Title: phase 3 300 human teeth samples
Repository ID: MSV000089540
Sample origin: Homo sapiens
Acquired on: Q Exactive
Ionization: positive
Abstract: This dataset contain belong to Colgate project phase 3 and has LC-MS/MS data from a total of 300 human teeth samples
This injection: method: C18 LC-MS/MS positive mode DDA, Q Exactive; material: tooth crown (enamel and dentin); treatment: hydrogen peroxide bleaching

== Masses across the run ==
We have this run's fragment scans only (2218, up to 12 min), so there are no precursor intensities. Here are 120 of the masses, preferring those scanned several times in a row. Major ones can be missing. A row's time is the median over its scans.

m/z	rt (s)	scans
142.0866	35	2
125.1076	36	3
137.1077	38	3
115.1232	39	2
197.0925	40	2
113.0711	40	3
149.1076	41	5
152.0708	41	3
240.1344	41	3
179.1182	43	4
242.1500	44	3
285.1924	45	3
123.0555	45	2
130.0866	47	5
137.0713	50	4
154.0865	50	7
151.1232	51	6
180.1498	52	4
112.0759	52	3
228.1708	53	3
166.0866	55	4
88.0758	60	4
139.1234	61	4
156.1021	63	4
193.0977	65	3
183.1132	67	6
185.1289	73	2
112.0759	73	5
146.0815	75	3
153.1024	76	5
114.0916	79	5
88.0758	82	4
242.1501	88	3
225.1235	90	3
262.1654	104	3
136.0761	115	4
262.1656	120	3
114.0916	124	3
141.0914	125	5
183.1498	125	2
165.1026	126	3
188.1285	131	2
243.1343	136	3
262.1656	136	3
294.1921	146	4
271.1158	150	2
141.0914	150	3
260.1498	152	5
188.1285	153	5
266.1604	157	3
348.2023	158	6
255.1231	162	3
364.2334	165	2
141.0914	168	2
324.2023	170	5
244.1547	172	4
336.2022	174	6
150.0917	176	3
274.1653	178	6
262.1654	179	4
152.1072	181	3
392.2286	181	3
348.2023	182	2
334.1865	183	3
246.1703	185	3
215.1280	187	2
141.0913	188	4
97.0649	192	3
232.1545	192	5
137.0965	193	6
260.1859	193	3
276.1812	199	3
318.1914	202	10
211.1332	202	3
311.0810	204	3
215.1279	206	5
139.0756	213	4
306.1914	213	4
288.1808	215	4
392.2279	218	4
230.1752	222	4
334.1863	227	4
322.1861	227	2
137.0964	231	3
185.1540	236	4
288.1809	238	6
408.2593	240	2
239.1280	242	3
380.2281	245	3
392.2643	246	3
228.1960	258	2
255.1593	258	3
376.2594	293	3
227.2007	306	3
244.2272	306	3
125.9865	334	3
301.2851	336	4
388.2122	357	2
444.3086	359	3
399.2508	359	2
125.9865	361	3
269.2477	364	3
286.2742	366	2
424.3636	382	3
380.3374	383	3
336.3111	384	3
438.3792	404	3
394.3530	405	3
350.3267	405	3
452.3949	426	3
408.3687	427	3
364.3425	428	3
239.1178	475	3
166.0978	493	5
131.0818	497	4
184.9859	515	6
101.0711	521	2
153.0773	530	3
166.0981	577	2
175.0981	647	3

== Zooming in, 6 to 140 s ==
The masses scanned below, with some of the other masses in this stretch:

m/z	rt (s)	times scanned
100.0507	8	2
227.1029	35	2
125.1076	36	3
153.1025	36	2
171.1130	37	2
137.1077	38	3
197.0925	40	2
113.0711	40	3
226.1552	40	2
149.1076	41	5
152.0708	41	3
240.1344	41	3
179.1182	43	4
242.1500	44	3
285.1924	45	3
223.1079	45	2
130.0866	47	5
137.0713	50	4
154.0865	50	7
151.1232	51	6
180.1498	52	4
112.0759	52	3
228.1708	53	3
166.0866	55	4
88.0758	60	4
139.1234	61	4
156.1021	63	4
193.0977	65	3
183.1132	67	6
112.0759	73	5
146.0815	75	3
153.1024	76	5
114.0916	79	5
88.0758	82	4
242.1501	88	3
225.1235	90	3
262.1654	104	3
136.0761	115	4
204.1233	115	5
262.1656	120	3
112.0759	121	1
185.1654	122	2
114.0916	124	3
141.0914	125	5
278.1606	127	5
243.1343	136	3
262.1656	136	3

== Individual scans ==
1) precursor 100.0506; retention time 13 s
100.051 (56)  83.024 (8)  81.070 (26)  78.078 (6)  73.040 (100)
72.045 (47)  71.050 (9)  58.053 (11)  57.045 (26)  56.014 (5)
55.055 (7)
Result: C3H6N3O+; most likely C3H5N3O as [M+H]+. No structure assigned. Estimated probability 0.97.
Peak assignments: 56.014: C2H2NO+ (loss of CH4N2); 57.045: C2H5N2+ (loss of HNCO); 73.040: C2H5N2O+ (loss of HCN); 83.024: C3H3N2O+ (loss of NH3); 100.051: C3H6N3O+ precursor

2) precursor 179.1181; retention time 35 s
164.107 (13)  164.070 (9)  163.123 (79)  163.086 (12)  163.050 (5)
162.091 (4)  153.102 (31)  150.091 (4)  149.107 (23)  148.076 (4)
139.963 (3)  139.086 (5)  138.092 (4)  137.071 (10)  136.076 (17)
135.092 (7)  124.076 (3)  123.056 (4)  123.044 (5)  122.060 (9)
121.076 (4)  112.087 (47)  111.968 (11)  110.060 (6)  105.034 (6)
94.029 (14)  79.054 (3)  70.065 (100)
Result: Ion formula C10H15N2O+; adduct and structure open. Estimated probability 0.94.
Peak assignments: 70.065: C4H8N+; 94.029: C5H4NO+ (loss of C5H11N); 105.034: C7H5O+ (loss of C3H10N2); 110.060: C6H8NO+ (loss of C4H7N); 121.076: C7H9N2+ (loss of C3H6O); 122.060: C7H8NO+ (loss of C3H7N); 123.056: C6H7N2O+ (loss of C4H8); 135.092: C8H11N2+ (loss of C2H4O); 136.076: C8H10NO+ (loss of C2H5N); 137.071: C7H9N2O+ (loss of C3H6); 138.092: C8H12NO+ (loss of C2H3N); 139.086: C7H11N2O+ (loss of C3H4); 148.076: C9H10NO+ (loss of CH5N); 149.107: C9H13N2+ (loss of CH2O); 153.102: C8H13N2O+ (loss of C2H2); 163.086: C9H11N2O+ (loss of CH4)

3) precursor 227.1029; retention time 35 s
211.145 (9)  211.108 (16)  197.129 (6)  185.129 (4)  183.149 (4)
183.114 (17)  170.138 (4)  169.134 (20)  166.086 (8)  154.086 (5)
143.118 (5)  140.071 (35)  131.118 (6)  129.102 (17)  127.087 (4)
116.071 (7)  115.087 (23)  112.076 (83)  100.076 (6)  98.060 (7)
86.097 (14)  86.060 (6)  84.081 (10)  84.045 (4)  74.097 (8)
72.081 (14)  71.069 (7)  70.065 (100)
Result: C10H15N2O4+; most likely C10H14N2O4 as [M+H]+. No structure assigned. Estimated probability 0.95.
Peak assignments: 70.065: C4H8N+; 72.081: C4H10N+; 74.097: C4H12N+; 84.045: C4H6NO+; 84.081: C5H10N+; 86.060: C4H8NO+; 86.097: C5H12N+; 98.060: C5H8NO+; 100.076: C5H10NO+; 112.076: C6H10NO+; 115.087: C5H11N2O+; 116.071: C5H10NO2+; 127.087: C6H11N2O+; 129.102: C6H13N2O+ (loss of C4H2O3); 140.071: C7H10NO2+ (loss of C3H5NO2); 143.118: C7H15N2O+ (loss of C3O3); 154.086: C8H12NO2+ (loss of C2H3NO2); 166.086: C9H12NO2+ (loss of CH3NO2); 183.114: C9H15N2O2+ (loss of CO2)

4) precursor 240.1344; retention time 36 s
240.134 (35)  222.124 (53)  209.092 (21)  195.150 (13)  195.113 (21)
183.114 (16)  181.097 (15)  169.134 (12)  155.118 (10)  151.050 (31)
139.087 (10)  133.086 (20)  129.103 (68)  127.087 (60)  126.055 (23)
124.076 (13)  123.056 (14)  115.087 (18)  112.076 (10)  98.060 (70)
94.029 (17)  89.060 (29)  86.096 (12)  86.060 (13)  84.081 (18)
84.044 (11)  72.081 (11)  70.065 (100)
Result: Ion formula C11H18N3O3+; adduct and structure open. Estimated probability 0.99.
Peak assignments: 70.065: C4H8N+; 72.081: C4H10N+; 84.044: C4H6NO+; 84.081: C5H10N+; 86.060: C4H8NO+; 86.096: C5H12N+; 94.029: C5H4NO+; 98.060: C5H8NO+; 112.076: C6H10NO+; 115.087: C5H11N2O+; 123.056: C6H7N2O+; 124.076: C7H10NO+; 126.055: C6H8NO2+; 127.087: C6H11N2O+; 129.103: C6H13N2O+; 139.087: C7H11N2O+; 151.050: C7H7N2O2+ (loss of C4H11NO); 155.118: C8H15N2O+ (loss of C3H3NO2); 169.134: C9H17N2O+ (loss of C2HNO2); 181.097: C9H13N2O2+ (loss of C2H5NO); 183.114: C9H15N2O2+ (loss of C2H3NO); 195.113: C10H15N2O2+ (loss of CH3NO); 209.092: C10H13N2O3+ (loss of CH5N); 222.124: C11H16N3O2+ (loss of H2O); 240.134: C11H18N3O3+ precursor

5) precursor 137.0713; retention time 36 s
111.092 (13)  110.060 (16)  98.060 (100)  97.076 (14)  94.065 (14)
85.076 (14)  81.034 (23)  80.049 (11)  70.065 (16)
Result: Ion formula probably C7H9N2O+. Estimated probability 0.72.
Peak assignments: 70.065: C4H8N+ (loss of C3HNO); 80.049: C5H6N+ (loss of C2H3NO); 81.034: C5H5O+ (loss of C2H4N2); 94.065: C6H8N+ (loss of HNCO); 98.060: C5H8NO+ (loss of C2HN); 110.060: C6H8NO+ (loss of HCN)

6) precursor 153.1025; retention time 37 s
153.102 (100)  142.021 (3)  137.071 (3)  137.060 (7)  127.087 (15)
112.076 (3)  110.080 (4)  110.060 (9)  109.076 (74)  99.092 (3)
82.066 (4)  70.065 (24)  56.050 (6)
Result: Ion formula C8H13N2O+; adduct and structure open. Estimated probability 0.99.
Peak assignments: 56.050: C3H6N+ (loss of C5H7NO); 70.065: C4H8N+ (loss of C4H5NO); 82.066: C5H8N+ (loss of C3H5NO); 99.092: C5H11N2+ (loss of C3H2O); 109.076: C6H9N2+ (loss of C2H4O); 110.060: C6H8NO+ (loss of C2H5N); 112.076: C6H10NO+ (loss of C2H3N); 127.087: C6H11N2O+ (loss of C2H2); 137.071: C7H9N2O+ (loss of CH4); 153.102: C8H13N2O+ precursor

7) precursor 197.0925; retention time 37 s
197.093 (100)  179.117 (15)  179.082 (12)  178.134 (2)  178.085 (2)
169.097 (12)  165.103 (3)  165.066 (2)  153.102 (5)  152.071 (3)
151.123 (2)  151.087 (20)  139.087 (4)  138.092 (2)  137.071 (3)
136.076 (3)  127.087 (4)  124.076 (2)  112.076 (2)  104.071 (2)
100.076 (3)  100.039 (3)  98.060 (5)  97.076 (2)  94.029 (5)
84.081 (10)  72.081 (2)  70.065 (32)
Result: Ion formula C9H13N2O3+; adduct and structure open. Estimated probability 0.99.
Peak assignments: 70.065: C4H8N+; 72.081: C4H10N+; 84.081: C5H10N+; 94.029: C5H4NO+; 97.076: C5H9N2+; 98.060: C5H8NO+ (loss of C4H5NO2); 100.039: C4H6NO2+ (loss of C5H7NO); 100.076: C5H10NO+ (loss of C4H3NO2); 104.071: C4H10NO2+ (loss of C5H3NO); 112.076: C6H10NO+ (loss of C3H3NO2); 124.076: C7H10NO+ (loss of C2H3NO2); 127.087: C6H11N2O+ (loss of C3H2O2); 136.076: C8H10NO+ (loss of CH3NO2); 137.071: C7H9N2O+ (loss of C2H4O2); 138.092: C8H12NO+ (loss of CHNO2); 139.087: C7H11N2O+ (loss of C2H2O2); 151.087: C8H11N2O+ (loss of CH2O2); 152.071: C8H10NO2+ (loss of CH3NO); 153.102: C8H13N2O+ (loss of CO2); 165.066: C8H9N2O2+ (loss of CH4O); 169.097: C8H13N2O2+ (loss of CO); 179.082: C9H11N2O2+ (loss of H2O); 197.093: C9H13N2O3+ precursor

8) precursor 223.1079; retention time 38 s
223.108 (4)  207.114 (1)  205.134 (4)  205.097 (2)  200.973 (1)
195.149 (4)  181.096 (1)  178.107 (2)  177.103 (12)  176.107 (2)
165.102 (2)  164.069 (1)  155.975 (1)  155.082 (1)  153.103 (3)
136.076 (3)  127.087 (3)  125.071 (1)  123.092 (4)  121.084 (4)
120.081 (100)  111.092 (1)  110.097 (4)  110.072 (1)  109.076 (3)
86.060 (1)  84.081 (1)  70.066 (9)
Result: Ion formula C11H15N2O3+; adduct and structure open. Estimated probability 1.00.
Peak assignments: 70.066: C4H8N+; 110.097: C7H12N+; 120.081: C8H10N+; 177.103: C10H13N2O+ (loss of CH2O2); 223.108: C11H15N2O3+ precursor

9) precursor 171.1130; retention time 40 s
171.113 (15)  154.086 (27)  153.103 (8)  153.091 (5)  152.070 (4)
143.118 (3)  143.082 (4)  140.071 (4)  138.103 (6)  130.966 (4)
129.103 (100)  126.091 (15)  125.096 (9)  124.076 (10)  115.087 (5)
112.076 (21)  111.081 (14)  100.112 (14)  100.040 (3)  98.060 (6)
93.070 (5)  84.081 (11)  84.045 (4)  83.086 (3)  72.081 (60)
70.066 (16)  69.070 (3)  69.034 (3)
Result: Ion formula C8H15N2O2+; adduct and structure open. Estimated probability 1.00.
Peak assignments: 70.066: C4H8N+; 72.081: C4H10N+ (loss of C4H5NO2); 84.081: C5H10N+ (loss of C3H5NO2); 93.070: C7H9+ (loss of CH6N2O2); 98.060: C5H8NO+ (loss of C3H7NO); 100.112: C6H14N+ (loss of C2HNO2); 111.081: C7H11O+ (loss of CH4N2O); 112.076: C6H10NO+ (loss of C2H5NO); 115.087: C5H11N2O+ (loss of C3H4O); 124.076: C7H10NO+ (loss of CH5NO); 126.091: C7H12NO+ (loss of CH3NO); 129.103: C6H13N2O+ (loss of C2H2O); 153.103: C8H13N2O+ (loss of H2O); 154.086: C8H12NO2+ (loss of NH3); 171.113: C8H15N2O2+ precursor

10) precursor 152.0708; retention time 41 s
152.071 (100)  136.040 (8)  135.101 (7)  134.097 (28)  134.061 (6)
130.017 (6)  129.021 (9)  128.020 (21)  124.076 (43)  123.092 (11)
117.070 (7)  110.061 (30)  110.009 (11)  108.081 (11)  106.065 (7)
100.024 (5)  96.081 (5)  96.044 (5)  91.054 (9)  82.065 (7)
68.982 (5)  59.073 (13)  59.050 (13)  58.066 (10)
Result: Ion formula C8H10NO2+; adduct and structure open. Estimated probability 0.99.
Peak assignments: 59.050: C3H7O+ (loss of C5H3NO); 82.065: C5H8N+ (loss of C3H2O2); 91.054: C7H7+ (loss of CH3NO2); 96.044: C5H6NO+ (loss of C3H4O); 96.081: C6H10N+ (loss of C2O2); 106.065: C7H8N+ (loss of CH2O2); 108.081: C7H10N+ (loss of CO2); 110.061: C6H8NO+ (loss of C2H2O); 124.076: C7H10NO+ (loss of CO); 134.061: C8H8NO+ (loss of H2O); 136.040: C7H6NO2+ (loss of CH4); 152.071: C8H10NO2+ precursor

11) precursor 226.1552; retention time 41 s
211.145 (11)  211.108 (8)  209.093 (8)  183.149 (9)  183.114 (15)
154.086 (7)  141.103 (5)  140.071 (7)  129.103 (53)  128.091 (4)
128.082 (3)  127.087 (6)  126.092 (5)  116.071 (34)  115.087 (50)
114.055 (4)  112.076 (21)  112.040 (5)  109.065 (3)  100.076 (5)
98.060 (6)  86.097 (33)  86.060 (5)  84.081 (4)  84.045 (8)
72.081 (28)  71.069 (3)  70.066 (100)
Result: Ion formula C11H20N3O2+; adduct and structure open. Estimated probability 0.99.
Peak assignments: 70.066: C4H8N+; 72.081: C4H10N+; 84.045: C4H6NO+; 86.060: C4H8NO+; 86.097: C5H12N+; 98.060: C5H8NO+; 100.076: C5H10NO+; 112.040: C5H6NO2+; 112.076: C6H10NO+; 115.087: C5H11N2O+; 116.071: C5H10NO2+; 126.092: C7H12NO+; 127.087: C6H11N2O+ (loss of C5H9NO); 129.103: C6H13N2O+ (loss of C5H7NO); 140.071: C7H10NO2+ (loss of C4H10N2); 141.103: C7H13N2O+ (loss of C4H7NO); 154.086: C8H12NO2+ (loss of C3H8N2); 183.114: C9H15N2O2+ (loss of C2H5N); 183.149: C10H19N2O+ (loss of HNCO)

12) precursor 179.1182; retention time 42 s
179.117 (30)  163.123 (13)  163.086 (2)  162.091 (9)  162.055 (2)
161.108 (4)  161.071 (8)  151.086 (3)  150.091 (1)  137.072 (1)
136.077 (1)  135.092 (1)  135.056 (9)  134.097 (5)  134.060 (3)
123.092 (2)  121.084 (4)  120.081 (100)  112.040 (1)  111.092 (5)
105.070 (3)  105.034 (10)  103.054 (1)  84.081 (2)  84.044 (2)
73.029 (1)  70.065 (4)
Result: Ion formula C10H15N2O+; adduct and structure open. Estimated probability 1.00.
Peak assignments: 105.034: C7H5O+ (loss of C3H10N2); 111.092: C6H11N2+ (loss of C4H4O); 120.081: C8H10N+ (loss of C2H5NO); 134.097: C9H12N+ (loss of CH3NO); 135.056: C7H7N2O+ (loss of C3H8); 161.108: C10H13N2+ (loss of H2O); 162.091: C10H12NO+ (loss of NH3); 179.117: C10H15N2O+ precursor

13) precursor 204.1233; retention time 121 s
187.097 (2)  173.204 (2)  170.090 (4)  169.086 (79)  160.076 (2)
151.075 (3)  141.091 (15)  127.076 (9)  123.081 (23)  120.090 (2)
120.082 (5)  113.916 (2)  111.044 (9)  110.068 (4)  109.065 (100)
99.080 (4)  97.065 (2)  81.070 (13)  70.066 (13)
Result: Ion formula C9H18NO4+; adduct and structure open. Estimated probability 1.00. Likely class: Lactones.
Peak assignments: 81.070: C6H9+; 99.080: C6H11O+; 109.065: C7H9O+; 111.044: C6H7O2+; 127.076: C7H11O2+ (loss of C2H7NO2); 141.091: C8H13O2+ (loss of CH5NO2); 169.086: C9H13O3+ (loss of H2O + NH3)

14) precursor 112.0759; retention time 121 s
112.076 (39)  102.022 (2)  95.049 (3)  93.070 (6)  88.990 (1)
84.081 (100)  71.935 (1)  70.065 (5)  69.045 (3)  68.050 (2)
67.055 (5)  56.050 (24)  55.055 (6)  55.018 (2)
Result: Ion formula C6H10NO+; adduct and structure open. Estimated probability 1.00.
Peak assignments: 55.055: C4H7+ (loss of C2H3NO); 56.050: C3H6N+ (loss of C3H4O); 67.055: C5H7+ (loss of CH3NO); 70.065: C4H8N+ (loss of C2H2O); 84.081: C5H10N+ (loss of CO); 112.076: C6H10NO+ precursor
Chance of each structure for C6H11NO2 [M+H-H2O]+: Pipecolic acid, O=C(O)C1CCCCN1, p=0.30; Nipecotic acid, O=C(O)C1CCCNC1, p=0.07; 2-(butylideneamino)acetic acid, CCCC=NCC(=O)O, p=0.04; something else, p=0.59

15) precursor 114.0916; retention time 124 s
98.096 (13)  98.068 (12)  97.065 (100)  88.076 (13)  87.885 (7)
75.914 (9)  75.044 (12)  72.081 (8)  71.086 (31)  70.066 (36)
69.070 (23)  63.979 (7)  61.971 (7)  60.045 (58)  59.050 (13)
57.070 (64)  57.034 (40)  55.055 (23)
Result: Ion formula C6H12NO+; adduct and structure open. Estimated probability 1.00.
Peak assignments: 55.055: C4H7+ (loss of C2H5NO); 57.034: C3H5O+ (loss of C3H7N); 57.070: C4H9+ (loss of C2H3NO); 59.050: C3H7O+ (loss of C3H5N); 60.045: C2H6NO+ (loss of C4H6); 69.070: C5H9+ (loss of CH3NO); 70.066: C4H8N+ (loss of C2H4O); 71.086: C5H11+ (loss of HNCO); 72.081: C4H10N+ (loss of C2H2O); 88.076: C4H10NO+ (loss of C2H2); 97.065: C6H9O+ (loss of NH3)

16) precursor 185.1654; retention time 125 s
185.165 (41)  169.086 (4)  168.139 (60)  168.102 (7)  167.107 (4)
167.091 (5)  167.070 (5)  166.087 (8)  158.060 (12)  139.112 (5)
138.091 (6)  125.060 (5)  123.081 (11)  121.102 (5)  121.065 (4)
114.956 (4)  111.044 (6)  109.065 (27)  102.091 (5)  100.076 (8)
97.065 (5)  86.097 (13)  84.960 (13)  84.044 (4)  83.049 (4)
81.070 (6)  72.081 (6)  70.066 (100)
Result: Ion formula C10H21N2O+; adduct and structure open. Estimated probability 0.97.
Peak assignments: 70.066: C4H8N+; 72.081: C4H10N+; 81.070: C6H9+; 83.049: C5H7O+; 84.044: C4H6NO+; 86.097: C5H12N+ (loss of C5H9NO); 97.065: C6H9O+ (loss of C4H12N2); 100.076: C5H10NO+ (loss of C5H11N); 102.091: C5H12NO+ (loss of C5H9N); 121.102: C9H13+; 139.112: C9H15O+ (loss of CH6N2); 168.139: C10H18NO+ (loss of NH3); 185.165: C10H21N2O+ precursor

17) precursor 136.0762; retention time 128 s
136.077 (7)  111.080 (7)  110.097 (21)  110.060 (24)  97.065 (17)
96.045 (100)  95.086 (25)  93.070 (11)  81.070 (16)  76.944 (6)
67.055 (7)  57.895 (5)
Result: Ion formula C8H10NO+; adduct and structure open. Estimated probability 0.95.
Peak assignments: 67.055: C5H7+ (loss of C3H3NO); 81.070: C6H9+ (loss of C2HNO); 93.070: C7H9+ (loss of HNCO); 96.045: C5H6NO+ (loss of C3H4); 97.065: C6H9O+ (loss of C2HN); 110.060: C6H8NO+ (loss of C2H2); 136.077: C8H10NO+ precursor

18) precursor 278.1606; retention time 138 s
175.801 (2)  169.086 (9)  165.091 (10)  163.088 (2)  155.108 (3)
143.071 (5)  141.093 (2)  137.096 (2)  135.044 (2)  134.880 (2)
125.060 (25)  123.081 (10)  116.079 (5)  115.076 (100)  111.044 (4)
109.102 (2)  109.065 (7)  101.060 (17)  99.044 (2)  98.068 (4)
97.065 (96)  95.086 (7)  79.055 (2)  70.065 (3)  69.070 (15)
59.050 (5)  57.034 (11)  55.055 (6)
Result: C12H24NO6+; most likely C12H20O6 as [M+NH4]+. No structure assigned. Estimated probability 0.92.
Peak assignments: 55.055: C4H7+; 57.034: C3H5O+; 59.050: C3H7O+; 69.070: C5H9+; 95.086: C7H11+; 97.065: C6H9O+; 101.060: C5H9O2+; 109.065: C7H9O+; 115.076: C6H11O2+; 125.060: C7H9O2+; 143.071: C7H11O3+; 165.091: C10H13O2+; 169.086: C9H13O3+

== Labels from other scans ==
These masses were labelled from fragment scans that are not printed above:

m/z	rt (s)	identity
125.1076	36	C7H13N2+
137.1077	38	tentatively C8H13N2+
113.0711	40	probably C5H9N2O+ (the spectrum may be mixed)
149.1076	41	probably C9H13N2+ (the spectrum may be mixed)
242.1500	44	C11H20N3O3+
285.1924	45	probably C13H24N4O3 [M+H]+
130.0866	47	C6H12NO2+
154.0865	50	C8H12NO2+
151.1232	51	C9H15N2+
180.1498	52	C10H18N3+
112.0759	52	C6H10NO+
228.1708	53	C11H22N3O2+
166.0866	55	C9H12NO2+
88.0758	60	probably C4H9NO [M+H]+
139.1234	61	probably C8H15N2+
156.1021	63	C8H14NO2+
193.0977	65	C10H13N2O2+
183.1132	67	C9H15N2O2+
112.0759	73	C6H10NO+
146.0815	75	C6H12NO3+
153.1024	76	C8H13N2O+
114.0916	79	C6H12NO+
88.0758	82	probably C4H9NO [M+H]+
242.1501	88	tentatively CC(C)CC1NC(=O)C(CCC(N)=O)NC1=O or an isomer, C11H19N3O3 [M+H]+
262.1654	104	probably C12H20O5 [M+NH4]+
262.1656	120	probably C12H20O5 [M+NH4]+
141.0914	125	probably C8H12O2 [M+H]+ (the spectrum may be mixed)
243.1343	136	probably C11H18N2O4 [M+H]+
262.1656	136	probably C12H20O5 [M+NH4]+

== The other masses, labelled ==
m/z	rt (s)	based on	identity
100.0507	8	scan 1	probably C3H5N3O [M+H]+
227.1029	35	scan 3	probably C10H14N2O4 [M+H]+
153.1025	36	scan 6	C8H13N2O+
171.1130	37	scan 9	C8H15N2O2+
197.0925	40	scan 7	C9H13N2O3+
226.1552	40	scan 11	C11H20N3O2+
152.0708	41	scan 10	C8H10NO2+
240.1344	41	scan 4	C11H18N3O3+
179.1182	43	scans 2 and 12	C10H15N2O+
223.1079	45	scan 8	C11H15N2O3+
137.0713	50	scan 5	tentatively C7H9N2O+
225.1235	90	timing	probably [M+H-NH3]+ of the molecule that gives 242.1501 (tentatively CC(C)CC1NC(=O)C(CCC(N)=O)NC1=O or an isomer)
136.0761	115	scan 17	C8H10NO+
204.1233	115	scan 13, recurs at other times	C9H18NO4+ (perhaps background, or a peak's tail)
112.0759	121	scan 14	C6H10NO+
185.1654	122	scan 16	C10H21N2O+
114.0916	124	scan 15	C6H12NO+
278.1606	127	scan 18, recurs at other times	probably C12H20O6 [M+NH4]+ (perhaps background, or a peak's tail)

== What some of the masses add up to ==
- At 88 s, 2 masses probably come from one molecule, tentatively CC(C)CC1NC(=O)C(CCC(N)=O)NC1=O or an isomer (C11H19N3O3): 242.1501 [M+H]+ and 225.1235 [M+H-NH3]+.